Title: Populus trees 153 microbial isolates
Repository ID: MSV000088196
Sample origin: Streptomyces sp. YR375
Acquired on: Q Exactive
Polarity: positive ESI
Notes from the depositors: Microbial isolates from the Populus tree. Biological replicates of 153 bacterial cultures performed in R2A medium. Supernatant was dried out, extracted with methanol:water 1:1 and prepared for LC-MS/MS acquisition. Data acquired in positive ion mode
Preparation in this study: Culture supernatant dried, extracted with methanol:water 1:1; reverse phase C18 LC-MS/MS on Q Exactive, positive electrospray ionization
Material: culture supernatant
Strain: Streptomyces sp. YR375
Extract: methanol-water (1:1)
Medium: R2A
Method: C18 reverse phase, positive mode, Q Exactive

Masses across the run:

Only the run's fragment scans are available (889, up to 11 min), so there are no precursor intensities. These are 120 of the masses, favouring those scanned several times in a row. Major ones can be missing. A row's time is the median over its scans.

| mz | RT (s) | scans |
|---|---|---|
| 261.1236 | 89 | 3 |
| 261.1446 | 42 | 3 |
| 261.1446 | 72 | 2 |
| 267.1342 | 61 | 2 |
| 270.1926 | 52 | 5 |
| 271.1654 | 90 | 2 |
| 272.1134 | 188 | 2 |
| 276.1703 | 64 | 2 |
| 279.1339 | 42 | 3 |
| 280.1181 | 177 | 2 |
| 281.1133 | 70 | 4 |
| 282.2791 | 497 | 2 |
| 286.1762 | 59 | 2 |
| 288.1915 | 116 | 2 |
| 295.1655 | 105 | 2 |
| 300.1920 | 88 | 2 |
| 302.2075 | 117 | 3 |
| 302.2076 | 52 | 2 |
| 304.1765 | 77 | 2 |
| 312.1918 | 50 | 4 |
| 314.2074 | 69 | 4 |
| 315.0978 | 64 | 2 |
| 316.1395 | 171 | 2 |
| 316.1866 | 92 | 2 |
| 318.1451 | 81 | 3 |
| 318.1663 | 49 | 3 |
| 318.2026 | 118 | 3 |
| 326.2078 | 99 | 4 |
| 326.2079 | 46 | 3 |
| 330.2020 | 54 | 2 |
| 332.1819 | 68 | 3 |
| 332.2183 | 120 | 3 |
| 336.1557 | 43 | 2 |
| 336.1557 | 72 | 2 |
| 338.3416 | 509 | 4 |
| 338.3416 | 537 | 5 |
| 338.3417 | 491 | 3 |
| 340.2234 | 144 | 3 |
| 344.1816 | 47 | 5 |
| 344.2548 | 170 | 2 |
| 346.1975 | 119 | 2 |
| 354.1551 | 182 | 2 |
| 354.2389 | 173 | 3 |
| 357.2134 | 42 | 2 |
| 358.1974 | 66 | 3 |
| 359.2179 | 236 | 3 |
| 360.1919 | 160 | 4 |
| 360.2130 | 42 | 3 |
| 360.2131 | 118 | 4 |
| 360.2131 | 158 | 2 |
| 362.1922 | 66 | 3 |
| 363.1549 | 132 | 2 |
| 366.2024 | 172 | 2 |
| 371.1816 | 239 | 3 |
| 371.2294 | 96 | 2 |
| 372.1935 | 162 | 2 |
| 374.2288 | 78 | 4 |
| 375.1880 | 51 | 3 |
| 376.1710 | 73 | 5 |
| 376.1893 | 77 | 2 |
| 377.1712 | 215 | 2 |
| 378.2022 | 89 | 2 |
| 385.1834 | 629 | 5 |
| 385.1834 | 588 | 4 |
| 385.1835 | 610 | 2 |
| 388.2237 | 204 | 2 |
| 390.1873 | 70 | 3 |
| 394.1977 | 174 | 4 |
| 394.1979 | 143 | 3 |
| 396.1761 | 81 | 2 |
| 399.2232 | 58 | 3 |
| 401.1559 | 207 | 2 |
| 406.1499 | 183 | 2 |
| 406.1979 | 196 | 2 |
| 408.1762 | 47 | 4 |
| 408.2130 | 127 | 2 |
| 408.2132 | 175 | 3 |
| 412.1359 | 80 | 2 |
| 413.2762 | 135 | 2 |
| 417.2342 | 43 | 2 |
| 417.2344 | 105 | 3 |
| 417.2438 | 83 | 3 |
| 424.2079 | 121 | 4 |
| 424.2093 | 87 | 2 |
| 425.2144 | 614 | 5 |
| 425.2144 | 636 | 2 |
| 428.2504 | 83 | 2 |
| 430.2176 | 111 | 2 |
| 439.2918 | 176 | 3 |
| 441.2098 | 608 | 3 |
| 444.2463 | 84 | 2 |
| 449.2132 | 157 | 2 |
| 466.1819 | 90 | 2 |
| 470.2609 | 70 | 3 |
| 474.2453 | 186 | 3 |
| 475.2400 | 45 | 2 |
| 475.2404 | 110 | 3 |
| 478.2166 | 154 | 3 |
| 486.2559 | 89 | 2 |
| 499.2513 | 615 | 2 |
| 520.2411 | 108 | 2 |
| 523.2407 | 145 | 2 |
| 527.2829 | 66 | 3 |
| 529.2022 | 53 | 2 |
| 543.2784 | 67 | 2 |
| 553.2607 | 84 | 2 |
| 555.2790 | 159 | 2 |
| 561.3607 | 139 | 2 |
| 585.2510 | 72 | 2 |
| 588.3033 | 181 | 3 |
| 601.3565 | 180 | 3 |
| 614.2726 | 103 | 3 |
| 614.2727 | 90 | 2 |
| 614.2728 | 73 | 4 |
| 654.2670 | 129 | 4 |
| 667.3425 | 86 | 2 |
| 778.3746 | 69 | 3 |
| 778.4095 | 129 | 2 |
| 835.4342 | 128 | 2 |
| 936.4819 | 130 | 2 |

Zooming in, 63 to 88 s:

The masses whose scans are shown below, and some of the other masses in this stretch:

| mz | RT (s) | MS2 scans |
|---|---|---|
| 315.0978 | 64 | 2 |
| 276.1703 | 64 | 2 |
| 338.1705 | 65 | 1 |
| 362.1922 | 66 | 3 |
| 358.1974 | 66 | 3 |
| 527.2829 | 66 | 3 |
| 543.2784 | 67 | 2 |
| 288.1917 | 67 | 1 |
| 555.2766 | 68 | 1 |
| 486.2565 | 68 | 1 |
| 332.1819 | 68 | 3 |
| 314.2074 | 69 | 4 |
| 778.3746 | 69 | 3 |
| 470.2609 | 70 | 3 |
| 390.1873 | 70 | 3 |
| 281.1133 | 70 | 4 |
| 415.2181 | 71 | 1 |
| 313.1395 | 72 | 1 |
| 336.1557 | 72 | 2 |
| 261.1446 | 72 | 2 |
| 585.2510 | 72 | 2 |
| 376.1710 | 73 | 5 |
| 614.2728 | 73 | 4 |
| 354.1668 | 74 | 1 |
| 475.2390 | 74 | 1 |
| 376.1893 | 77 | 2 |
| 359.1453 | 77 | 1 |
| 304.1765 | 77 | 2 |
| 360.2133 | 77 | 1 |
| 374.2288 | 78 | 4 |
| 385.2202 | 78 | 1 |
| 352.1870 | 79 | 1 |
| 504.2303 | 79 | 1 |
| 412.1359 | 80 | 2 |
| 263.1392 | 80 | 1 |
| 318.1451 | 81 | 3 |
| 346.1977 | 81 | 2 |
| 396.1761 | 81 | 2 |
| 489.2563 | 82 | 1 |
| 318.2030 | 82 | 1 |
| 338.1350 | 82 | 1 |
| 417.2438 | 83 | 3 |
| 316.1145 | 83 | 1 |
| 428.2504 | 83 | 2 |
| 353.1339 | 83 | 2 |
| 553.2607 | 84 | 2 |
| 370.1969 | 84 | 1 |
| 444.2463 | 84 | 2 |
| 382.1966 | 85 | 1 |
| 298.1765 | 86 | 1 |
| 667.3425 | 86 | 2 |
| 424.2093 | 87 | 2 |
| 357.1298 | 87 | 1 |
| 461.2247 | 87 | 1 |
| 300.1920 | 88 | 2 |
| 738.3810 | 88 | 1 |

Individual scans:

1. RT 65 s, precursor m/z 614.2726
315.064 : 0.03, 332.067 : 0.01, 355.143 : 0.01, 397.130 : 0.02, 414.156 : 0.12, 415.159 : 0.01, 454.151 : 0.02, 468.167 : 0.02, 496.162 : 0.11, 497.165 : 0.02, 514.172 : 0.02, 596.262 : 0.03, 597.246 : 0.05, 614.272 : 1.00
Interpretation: Precursor loses NH3 to 597.246, H2O to 596.262. Tentative formulas, best first: C31H40N3O10+, score 0.22.

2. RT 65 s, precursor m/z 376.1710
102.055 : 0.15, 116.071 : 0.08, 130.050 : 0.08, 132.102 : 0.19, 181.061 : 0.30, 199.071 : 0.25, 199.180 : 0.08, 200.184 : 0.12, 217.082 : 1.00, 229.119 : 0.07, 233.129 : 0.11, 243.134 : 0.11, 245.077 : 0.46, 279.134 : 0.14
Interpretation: Ion C15H26N3O8+, likely [M+H]+ of C15H25N3O8; structure open.
Peaks: 279.134: C14H19N2O4+ | 245.077: C9H13N2O6+ | 243.134: C11H19N2O4+ | 233.129: C13H17N2O2+ | 229.119: C10H17N2O4+ | 217.082: C8H13N2O5+ | 199.180: C11H23N2O+ | 199.071: C8H11N2O4+ | 181.061: C8H9N2O3+ | 132.102: C6H14NO2+ | 130.050: C5H8NO3+ | 116.071: C5H10NO2+ | 102.055: C4H8NO2+

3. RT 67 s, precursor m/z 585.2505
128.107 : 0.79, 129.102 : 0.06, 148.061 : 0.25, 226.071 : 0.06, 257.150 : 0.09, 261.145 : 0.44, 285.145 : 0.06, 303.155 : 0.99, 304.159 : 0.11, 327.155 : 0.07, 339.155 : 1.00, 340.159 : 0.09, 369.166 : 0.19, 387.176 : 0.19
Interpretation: Ion C23H41N2O15+, likely [M+H]+ of C23H40N2O15; structure open. A better scan would help confirm this.
Peaks: 387.176: C17H27N2O8+ | 327.155: C15H23N2O6+ | 303.155: C13H23N2O6+ | 285.145: C13H21N2O5+ | 261.145: C11H21N2O5+ | 257.150: C12H21N2O4+ | 226.071: C10H12NO5+ | 148.061: C5H10NO4+ | 128.107: C7H14NO+

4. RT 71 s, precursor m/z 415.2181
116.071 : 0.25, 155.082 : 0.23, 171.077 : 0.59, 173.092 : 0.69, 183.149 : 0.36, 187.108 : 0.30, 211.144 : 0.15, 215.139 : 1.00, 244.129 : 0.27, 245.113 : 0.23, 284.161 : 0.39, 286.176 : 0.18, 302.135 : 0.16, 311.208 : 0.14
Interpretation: Ion C18H31N4O7+, likely [M+H]+ of C18H30N4O7; structure open. A better scan would help confirm this.
Peaks: 302.135: C12H20N3O6+ | 286.176: C13H24N3O4+ | 284.161: C13H22N3O4+ | 245.113: C10H17N2O5+ | 244.129: C10H18N3O4+ | 215.139: C10H19N2O3+ | 211.144: C11H19N2O2+ | 187.108: C8H15N2O3+ | 183.149: C10H19N2O+ | 173.092: C7H13N2O3+ | 171.077: C7H11N2O3+ | 155.082: C7H11N2O2+ | 116.071: C5H10NO2+

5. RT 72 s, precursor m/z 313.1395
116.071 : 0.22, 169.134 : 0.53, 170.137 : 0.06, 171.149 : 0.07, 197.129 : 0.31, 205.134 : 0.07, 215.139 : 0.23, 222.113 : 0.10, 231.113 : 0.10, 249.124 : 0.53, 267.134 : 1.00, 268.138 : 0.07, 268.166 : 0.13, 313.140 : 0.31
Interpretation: Ion C14H21N2O6+, likely [M+H]+ of C14H20N2O6; structure open. Class: Carboxylic acids and derivatives.
Peaks: 313.140: precursor | 267.134: C13H19N2O4+ | 249.124: C13H17N2O3+ | 231.113: C13H15N2O2+ | 222.113: C12H16NO3+ | 215.139: C10H19N2O3+ | 205.134: C12H17N2O+ | 197.129: C10H17N2O2+ | 169.134: C9H17N2O+ | 116.071: C5H10NO2+

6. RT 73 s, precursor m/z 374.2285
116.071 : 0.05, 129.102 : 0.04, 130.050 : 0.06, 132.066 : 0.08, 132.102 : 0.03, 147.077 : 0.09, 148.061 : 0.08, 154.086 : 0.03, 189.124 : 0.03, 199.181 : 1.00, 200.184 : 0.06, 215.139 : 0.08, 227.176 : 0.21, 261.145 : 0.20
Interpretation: Ion C17H32N3O6+, likely [M+H]+ of C17H31N3O6; structure open.
Peaks: 261.145: C11H21N2O5+ | 227.176: C12H23N2O2+ | 215.139: C10H19N2O3+ | 199.181: C11H23N2O+ | 148.061: C5H10NO4+ | 147.077: C5H11N2O3+ | 132.066: C5H10NO3+ | 130.050: C5H8NO3+ | 116.071: C5H10NO2+
Candidates for C17H31N3O6 [M+H]+, with the chance of each: Leu-Leu-Glu, CC(C)CC(N)C(=O)NC(CC(C)C)C(=O)NC(CCC(=O)O)C(=O)O, p=0.15 | Ile-Ile-Glu, CCC(C)C(N)C(=O)NC(C(=O)NC(CCC(=O)O)C(=O)O)C(C)CC, p=0.06 | Ile-Leu-Glu, CCC(C)C(N)C(=O)NC(CC(C)C)C(=O)NC(CCC(=O)O)C(=O)O, p=0.04 | Leu-Ile-Glu, CCC(C)C(NC(=O)C(N)CC(C)C)C(=O)NC(CCC(=O)O)C(=O)O, p=0.03 | none of these, p=0.72

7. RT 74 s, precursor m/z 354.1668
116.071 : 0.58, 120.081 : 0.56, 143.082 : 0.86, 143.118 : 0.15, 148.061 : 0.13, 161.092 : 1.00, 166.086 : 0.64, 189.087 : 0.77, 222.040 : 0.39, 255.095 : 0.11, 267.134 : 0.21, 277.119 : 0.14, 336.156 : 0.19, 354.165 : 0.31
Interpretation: [M+H]+ of C16H23N3O6; a weak lead is Ser-Thr-Phe, CC(O)C(NC(=O)C(N)CO)C(=O)NC(Cc1ccccc1)C(=O)O or something close to it. Class: Polypeptides.
Peaks: 354.165: precursor | 336.156: C16H22N3O5+ | 277.119: C14H17N2O4+ | 267.134: C13H19N2O4+ | 222.040: C10H8NO5+ | 189.087: C7H13N2O4+ | 166.086: C9H12NO2+ | 161.092: C6H13N2O3+ | 148.061: C5H10NO4+ | 143.118: C7H15N2O+ | 143.082: C6H11N2O2+ | 116.071: C5H10NO2+
Candidates for C16H23N3O6 [M+H]+, with the chance of each: Ser-Thr-Phe, CC(O)C(NC(=O)C(N)CO)C(=O)NC(Cc1ccccc1)C(=O)O, p=0.37 | none of these, p=0.63

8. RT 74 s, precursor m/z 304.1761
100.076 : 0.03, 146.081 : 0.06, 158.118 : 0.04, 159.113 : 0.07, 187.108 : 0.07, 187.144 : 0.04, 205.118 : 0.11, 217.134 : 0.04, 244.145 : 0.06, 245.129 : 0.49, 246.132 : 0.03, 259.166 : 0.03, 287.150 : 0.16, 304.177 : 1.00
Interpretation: [M+H]+ of C15H21N5O2; a weak lead is N=C(N)NCCCC1NC(=O)C(Cc2ccccc2)NC1=O or something close to it. Class: Carboxylic acids and derivatives.
Peaks: 304.177: precursor | 287.150: C15H19N4O2+ | 245.129: C14H17N2O2+ | 244.145: C14H18N3O+ | 217.134: C13H17N2O+ | 187.144: C9H19N2O2+ | 159.113: C7H15N2O2+ | 158.118: C8H16NO2+ | 100.076: C5H10NO+

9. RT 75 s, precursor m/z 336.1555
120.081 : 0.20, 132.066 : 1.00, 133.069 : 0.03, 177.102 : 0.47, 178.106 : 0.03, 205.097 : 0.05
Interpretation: Ion C16H22N3O5+, likely [M+H]+ of C16H21N3O5; structure open. Class: Carboxylic acids and derivatives.
Peaks: 205.097: C11H13N2O2+ | 177.102: C10H13N2O+ | 132.066: C5H10NO3+
Candidates for C16H21N3O5 [M+H]+, with the chance of each: NCC(=O)NC(Cc1ccccc1)C(=O)N1CC(O)CC1C(=O)O (in silico), p=0.13 | NC(Cc1ccccc1)C(=O)NCC(=O)N1CC(O)CC1C(=O)O (in silico), p=0.08 | none of these, p=0.79

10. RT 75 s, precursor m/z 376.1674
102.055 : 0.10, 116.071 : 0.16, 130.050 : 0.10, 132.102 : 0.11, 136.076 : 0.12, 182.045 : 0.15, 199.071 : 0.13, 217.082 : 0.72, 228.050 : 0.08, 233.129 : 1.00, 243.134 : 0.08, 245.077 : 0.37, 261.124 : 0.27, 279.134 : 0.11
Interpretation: Small ions: 136.076 C8H10NO+, 132.102 C6H14NO2+, 130.050 C5H8NO3+, 116.071 C5H10NO2+, 102.055 C4H8NO2+.

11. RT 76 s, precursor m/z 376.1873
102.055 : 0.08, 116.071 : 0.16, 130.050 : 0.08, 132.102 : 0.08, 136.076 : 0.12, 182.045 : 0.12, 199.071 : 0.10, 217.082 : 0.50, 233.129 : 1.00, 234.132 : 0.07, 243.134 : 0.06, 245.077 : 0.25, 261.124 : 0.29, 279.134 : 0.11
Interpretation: Tentative composition C19H26N3O5+. A better scan would help confirm this.
Peaks: 279.134: C14H19N2O4+ | 261.124: C14H17N2O3+ | 243.134: C11H19N2O4+ | 233.129: C13H17N2O2+ | 217.082: C8H13N2O5+ | 199.071: C8H11N2O4+ | 182.045: C8H8NO4+ | 136.076: C8H10NO+ | 132.102: C6H14NO2+ | 130.050: C5H8NO3+ | 116.071: C5H10NO2+ | 102.055: C4H8NO2+

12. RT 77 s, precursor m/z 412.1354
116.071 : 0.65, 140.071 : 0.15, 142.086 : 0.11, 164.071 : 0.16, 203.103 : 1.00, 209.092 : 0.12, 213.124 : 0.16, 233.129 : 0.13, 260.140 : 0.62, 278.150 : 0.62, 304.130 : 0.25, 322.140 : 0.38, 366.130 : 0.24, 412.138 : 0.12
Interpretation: Tentative composition C17H22N3O9+.
Peaks: 412.138: precursor | 366.130: C16H20N3O7+ | 322.140: C15H20N3O5+ | 304.130: C15H18N3O4+ | 278.150: C14H20N3O3+ | 260.140: C14H18N3O2+ | 233.129: C13H17N2O2+ | 213.124: C10H17N2O3+ | 209.092: C10H13N2O3+ | 203.103: C8H15N2O4+ | 164.071: C9H10NO2+ | 142.086: C7H12NO2+ | 140.071: C7H10NO2+ | 116.071: C5H10NO2+

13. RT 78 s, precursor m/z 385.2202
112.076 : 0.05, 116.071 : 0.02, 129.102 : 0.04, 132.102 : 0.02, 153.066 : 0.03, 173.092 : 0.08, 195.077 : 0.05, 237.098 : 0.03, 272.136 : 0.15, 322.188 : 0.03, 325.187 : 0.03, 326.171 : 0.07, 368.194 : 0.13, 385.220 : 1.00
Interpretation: Precursor loses NH3 to 368.194. Tentative formulas, best first: C16H29N6O5+, score 0.66. If right, neutral C16H28N6O5, [M+H]+. If C16H29N6O5+: fragments: 368.194 C16H26N5O5+, 326.171 C15H24N3O5+, 325.187 C15H25N4O4+, 322.188 C15H24N5O3+, 272.136 C10H18N5O4+, 237.098 C10H13N4O3+, 195.077 C9H11N2O3+, 173.092 C7H13N2O3+, 153.066 C7H9N2O2+, 132.102 C6H14NO2+, 116.071 C5H10NO2+, 112.076 C6H10NO+.

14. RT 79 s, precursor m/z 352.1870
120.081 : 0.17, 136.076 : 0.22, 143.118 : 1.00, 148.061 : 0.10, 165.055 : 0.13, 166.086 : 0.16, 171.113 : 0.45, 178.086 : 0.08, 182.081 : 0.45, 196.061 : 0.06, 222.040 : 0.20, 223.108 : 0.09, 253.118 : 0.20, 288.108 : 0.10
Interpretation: Ion C17H26N3O5+, likely [M+H]+ of C17H25N3O5; structure open.
Peaks: 253.118: C12H17N2O4+ | 223.108: C11H15N2O3+ | 222.040: C10H8NO5+ | 196.061: C9H10NO4+ | 182.081: C9H12NO3+ | 178.086: C10H12NO2+ | 171.113: C8H15N2O2+ | 166.086: C9H12NO2+ | 165.055: C9H9O3+ | 148.061: C5H10NO4+ | 143.118: C7H15N2O+ | 136.076: C8H10NO+

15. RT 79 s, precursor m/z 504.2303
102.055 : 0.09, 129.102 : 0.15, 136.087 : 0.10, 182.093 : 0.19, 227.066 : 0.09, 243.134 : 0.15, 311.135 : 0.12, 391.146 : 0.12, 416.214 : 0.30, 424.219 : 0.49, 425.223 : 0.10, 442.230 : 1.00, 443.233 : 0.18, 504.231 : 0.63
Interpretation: Small ions: 136.087 C7H10N3+, 102.055 C4H8NO2+. Tentative formulas, best first: C20H34N5O10+, score 0.31.

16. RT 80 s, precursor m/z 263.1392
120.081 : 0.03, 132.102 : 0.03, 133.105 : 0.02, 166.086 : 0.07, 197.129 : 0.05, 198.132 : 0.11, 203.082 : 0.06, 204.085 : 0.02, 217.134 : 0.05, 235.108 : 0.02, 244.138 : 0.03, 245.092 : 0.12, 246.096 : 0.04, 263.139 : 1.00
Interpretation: Tentative composition C14H19N2O3+.

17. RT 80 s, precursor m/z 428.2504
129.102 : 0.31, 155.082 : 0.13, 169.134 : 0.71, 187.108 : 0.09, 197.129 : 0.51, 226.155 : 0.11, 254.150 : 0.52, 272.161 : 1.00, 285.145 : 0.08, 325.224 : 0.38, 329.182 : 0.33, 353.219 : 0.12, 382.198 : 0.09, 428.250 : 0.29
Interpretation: Ion C19H34N5O6+, likely [M+H]+ of C19H33N5O6; structure open. Class: Polypeptides.
Peaks: 428.250: precursor | 382.198: C18H28N3O6+ | 353.219: C17H29N4O4+ | 329.182: C14H25N4O5+ | 325.224: C16H29N4O3+ | 285.145: C13H21N2O5+ | 272.161: C12H22N3O4+ | 254.150: C12H20N3O3+ | 226.155: C11H20N3O2+ | 197.129: C10H17N2O2+ | 187.108: C8H15N2O3+ | 169.134: C9H17N2O+ | 155.082: C7H11N2O2+
Candidates for C19H33N5O6 [M+H]+, with the chance of each: CC(C)C(N)C(=O)NCC(=O)N1CCCC1C(=O)NC(C(=O)NCC(=O)O)C(C)C (in silico), p=0.16 | CC(C)C(N)C(=O)N1CCCC1C(=O)NCC(=O)NC(C(=O)NCC(=O)O)C(C)C, p=0.05 | none of these, p=0.79

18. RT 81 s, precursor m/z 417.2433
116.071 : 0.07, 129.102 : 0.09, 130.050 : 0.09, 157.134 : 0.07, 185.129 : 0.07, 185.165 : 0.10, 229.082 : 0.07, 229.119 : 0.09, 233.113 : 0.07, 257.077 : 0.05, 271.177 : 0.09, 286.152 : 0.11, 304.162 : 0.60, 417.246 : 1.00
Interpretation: Small ions: 157.134 C8H17N2O+, 130.050 C5H8NO3+, 116.071 C5H10NO2+.

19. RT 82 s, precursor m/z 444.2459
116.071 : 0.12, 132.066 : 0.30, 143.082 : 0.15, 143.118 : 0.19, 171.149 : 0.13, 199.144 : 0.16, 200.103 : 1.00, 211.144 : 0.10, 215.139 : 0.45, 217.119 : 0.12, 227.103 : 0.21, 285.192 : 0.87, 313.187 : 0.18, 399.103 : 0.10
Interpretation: Tentative composition C19H34N5O7+. The call may need more than this one scan.
Peaks: 313.187: C14H25N4O4+ | 285.192: C13H25N4O3+ | 227.103: C10H15N2O4+ | 217.119: C9H17N2O4+ | 215.139: C10H19N2O3+ | 211.144: C11H19N2O2+ | 200.103: C8H14N3O3+ | 199.144: C10H19N2O2+ | 171.149: C9H19N2O+ | 143.118: C7H15N2O+ | 143.082: C6H11N2O2+ | 132.066: C5H10NO3+ | 116.071: C5H10NO2+

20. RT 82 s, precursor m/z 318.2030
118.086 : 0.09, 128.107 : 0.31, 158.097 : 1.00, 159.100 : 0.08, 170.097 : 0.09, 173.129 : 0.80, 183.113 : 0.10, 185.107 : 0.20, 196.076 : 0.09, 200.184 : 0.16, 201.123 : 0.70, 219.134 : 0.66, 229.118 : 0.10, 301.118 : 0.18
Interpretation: Tentative composition C14H28N3O5+.
Peaks: 229.118: C10H17N2O4+ | 219.134: C9H19N2O4+ | 201.123: C9H17N2O3+ | 185.107: C12H13N2+ | 183.113: C9H15N2O2+ | 173.129: C8H17N2O2+ | 170.097: C12H12N+ | 158.097: C11H12N+ | 128.107: C7H14NO+ | 118.086: C5H12NO2+

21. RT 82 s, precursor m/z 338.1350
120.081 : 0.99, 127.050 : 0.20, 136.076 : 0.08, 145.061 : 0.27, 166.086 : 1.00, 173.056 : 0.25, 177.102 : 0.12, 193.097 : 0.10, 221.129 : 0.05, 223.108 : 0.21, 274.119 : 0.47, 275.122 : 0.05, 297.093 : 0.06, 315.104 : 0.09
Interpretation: [M+H]+ of C15H19N3O6; a weak lead is Asp-Gly-Phe, NC(CC(=O)O)C(=O)NCC(=O)NC(Cc1ccccc1)C(=O)O or something close to it.
Peaks: 274.119: C14H16N3O3+ | 223.108: C11H15N2O3+ | 221.129: C12H17N2O2+ | 193.097: C10H13N2O2+ | 177.102: C10H13N2O+ | 173.056: C6H9N2O4+ | 166.086: C9H12NO2+ | 145.061: C5H9N2O3+ | 136.076: C8H10NO+ | 127.050: C5H7N2O2+

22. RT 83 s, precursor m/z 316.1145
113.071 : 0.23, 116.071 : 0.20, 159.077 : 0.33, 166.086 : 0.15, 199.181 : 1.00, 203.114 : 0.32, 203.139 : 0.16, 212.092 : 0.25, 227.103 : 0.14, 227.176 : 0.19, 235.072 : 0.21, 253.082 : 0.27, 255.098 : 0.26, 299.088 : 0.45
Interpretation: Ion C12H18N3O7+, likely [M+H]+ of C12H17N3O7; structure open. Class: Carboxylic acids and derivatives.
Peaks: 299.088: C12H15N2O7+ | 255.098: C11H15N2O5+ | 253.082: C11H13N2O5+ | 235.072: C11H11N2O4+ | 227.103: C10H15N2O4+ | 212.092: C10H14NO4+ | 166.086: C9H12NO2+ | 159.077: C6H11N2O3+ | 116.071: C5H10NO2+ | 113.071: C5H9N2O+

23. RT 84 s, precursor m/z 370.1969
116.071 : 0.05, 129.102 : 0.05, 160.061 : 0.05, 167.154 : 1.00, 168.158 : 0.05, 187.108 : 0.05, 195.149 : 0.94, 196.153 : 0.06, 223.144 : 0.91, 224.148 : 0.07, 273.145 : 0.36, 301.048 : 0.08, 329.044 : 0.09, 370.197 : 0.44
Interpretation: Ion C17H28N3O6+, likely [M+H]+ of C17H27N3O6; structure open.
Peaks: 370.197: precursor | 273.145: C12H21N2O5+ | 223.144: C12H19N2O2+ | 195.149: C11H19N2O+ | 187.108: C8H15N2O3+ | 167.154: C10H19N2+ | 160.061: C6H10NO4+ | 116.071: C5H10NO2+

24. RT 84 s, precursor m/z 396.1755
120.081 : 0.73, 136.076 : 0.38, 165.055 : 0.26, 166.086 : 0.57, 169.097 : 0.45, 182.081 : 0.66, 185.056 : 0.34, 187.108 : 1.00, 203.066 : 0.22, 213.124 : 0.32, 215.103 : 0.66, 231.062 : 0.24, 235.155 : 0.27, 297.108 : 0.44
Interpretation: Small ions: 169.097 C8H13N2O2+, 136.076 C8H10NO+. Often a marker: 136.076 (tyrosine immonium); isomers are possible.

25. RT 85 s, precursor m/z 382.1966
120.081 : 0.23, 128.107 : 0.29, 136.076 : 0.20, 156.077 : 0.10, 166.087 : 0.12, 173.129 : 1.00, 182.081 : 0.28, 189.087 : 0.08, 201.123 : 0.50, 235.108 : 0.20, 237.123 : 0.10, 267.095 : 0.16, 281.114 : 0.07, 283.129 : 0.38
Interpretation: [M+H]+ of C18H27N3O6; a weak lead is Val-Thr-Tyr, CC(C)C(N)C(=O)NC(C(=O)NC(Cc1ccc(O)cc1)C(=O)O)C(C)O or something close to it.
Peaks: 283.129: C13H19N2O5+ | 281.114: C13H17N2O5+ | 237.123: C12H17N2O3+ | 235.108: C12H15N2O3+ | 201.123: C9H17N2O3+ | 189.087: C7H13N2O4+ | 182.081: C9H12NO3+ | 173.129: C8H17N2O2+ | 166.087: C9H12NO2+ | 156.077: C6H10N3O2+ | 136.076: C8H10NO+ | 128.107: C7H14NO+
Candidates for C18H27N3O6 [M+H]+, with the chance of each: Val-Thr-Tyr, CC(C)C(N)C(=O)NC(C(=O)NC(Cc1ccc(O)cc1)C(=O)O)C(C)O, p=0.28 | none of these, p=0.72

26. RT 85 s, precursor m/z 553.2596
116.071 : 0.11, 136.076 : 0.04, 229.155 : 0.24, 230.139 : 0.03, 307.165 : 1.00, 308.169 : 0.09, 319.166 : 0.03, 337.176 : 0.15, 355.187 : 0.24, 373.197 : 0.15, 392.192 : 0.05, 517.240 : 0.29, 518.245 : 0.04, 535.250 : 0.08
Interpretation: Tentative composition C23H41N2O13+.

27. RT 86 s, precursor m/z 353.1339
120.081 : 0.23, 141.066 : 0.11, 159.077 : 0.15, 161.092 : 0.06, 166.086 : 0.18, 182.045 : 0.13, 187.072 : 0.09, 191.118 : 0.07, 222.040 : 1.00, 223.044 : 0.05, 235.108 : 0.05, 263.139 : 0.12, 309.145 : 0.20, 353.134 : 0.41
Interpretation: Ion C16H21N2O7+, likely [M+H]+ of C16H20N2O7; structure open.
Peaks: 353.134: precursor | 309.145: C15H21N2O5+ | 263.139: C14H19N2O3+ | 235.108: C12H15N2O3+ | 222.040: C10H8NO5+ | 191.118: C11H15N2O+ | 187.072: C7H11N2O4+ | 182.045: C8H8NO4+ | 166.086: C9H12NO2+ | 161.092: C6H13N2O3+ | 159.077: C6H11N2O3+ | 141.066: C6H9N2O2+

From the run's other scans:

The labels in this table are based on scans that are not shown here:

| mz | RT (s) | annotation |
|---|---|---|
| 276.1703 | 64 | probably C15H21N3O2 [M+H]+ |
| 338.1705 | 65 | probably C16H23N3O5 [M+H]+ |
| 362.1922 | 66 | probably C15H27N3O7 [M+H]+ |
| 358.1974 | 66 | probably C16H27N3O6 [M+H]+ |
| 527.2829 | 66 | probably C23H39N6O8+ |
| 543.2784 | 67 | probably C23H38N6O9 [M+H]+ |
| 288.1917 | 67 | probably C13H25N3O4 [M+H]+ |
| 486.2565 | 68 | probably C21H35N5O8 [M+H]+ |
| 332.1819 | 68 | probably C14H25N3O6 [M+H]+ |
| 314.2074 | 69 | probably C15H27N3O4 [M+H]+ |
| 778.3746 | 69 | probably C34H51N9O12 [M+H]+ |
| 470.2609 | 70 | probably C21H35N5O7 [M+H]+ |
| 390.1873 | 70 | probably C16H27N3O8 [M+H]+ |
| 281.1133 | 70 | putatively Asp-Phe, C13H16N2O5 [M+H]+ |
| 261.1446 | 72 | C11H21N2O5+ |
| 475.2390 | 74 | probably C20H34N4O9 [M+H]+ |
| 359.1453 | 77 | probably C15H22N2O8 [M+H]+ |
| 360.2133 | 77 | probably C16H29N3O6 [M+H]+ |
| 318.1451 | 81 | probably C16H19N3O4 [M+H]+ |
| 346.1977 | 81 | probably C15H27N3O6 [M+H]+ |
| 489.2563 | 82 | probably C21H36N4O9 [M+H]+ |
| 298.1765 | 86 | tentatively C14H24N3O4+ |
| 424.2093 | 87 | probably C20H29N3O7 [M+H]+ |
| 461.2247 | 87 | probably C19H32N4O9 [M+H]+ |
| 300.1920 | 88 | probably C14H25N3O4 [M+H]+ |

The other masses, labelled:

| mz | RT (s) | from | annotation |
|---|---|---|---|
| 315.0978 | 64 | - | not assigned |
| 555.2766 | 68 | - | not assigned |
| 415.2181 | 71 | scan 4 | probably C18H30N4O7 [M+H]+ |
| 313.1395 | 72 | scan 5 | probably C14H20N2O6 [M+H]+ |
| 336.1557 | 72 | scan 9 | probably C16H21N3O5 [M+H]+ |
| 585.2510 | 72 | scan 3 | probably C23H40N2O15 [M+H]+ |
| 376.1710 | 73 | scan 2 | probably C15H25N3O8 [M+H]+ |
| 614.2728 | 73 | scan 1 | not assigned |
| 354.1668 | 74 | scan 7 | tentatively Ser-Thr-Phe or an isomer, C16H23N3O6 [M+H]+ |
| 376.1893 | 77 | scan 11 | tentatively C19H26N3O5+ |
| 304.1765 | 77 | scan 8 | tentatively N=C(N)NCCCC1NC(=O)C(Cc2ccccc2)NC1=O or an isomer, C15H21N5O2 [M+H]+ |
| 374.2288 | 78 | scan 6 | probably C17H31N3O6 [M+H]+ |
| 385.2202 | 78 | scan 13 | not assigned |
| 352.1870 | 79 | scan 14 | probably C17H25N3O5 [M+H]+ |
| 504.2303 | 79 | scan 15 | not assigned |
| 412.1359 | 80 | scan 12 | tentatively C17H22N3O9+ |
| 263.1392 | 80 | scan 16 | tentatively C14H19N2O3+ |
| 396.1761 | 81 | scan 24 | not assigned |
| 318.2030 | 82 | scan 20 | tentatively C14H28N3O5+ |
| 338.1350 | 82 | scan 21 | tentatively Asp-Gly-Phe or an isomer, C15H19N3O6 [M+H]+ |
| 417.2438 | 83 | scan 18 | not assigned |
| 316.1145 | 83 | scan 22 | probably C12H17N3O7 [M+H]+ |
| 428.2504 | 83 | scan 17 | probably C19H33N5O6 [M+H]+ |
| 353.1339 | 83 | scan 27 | probably C16H20N2O7 [M+H]+ |
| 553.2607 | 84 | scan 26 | tentatively C23H41N2O13+ |
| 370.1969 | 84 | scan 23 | probably C17H27N3O6 [M+H]+ |
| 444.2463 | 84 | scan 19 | tentatively C19H34N5O7+ |
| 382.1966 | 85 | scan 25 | tentatively Val-Thr-Tyr or an isomer, C18H27N3O6 [M+H]+ |
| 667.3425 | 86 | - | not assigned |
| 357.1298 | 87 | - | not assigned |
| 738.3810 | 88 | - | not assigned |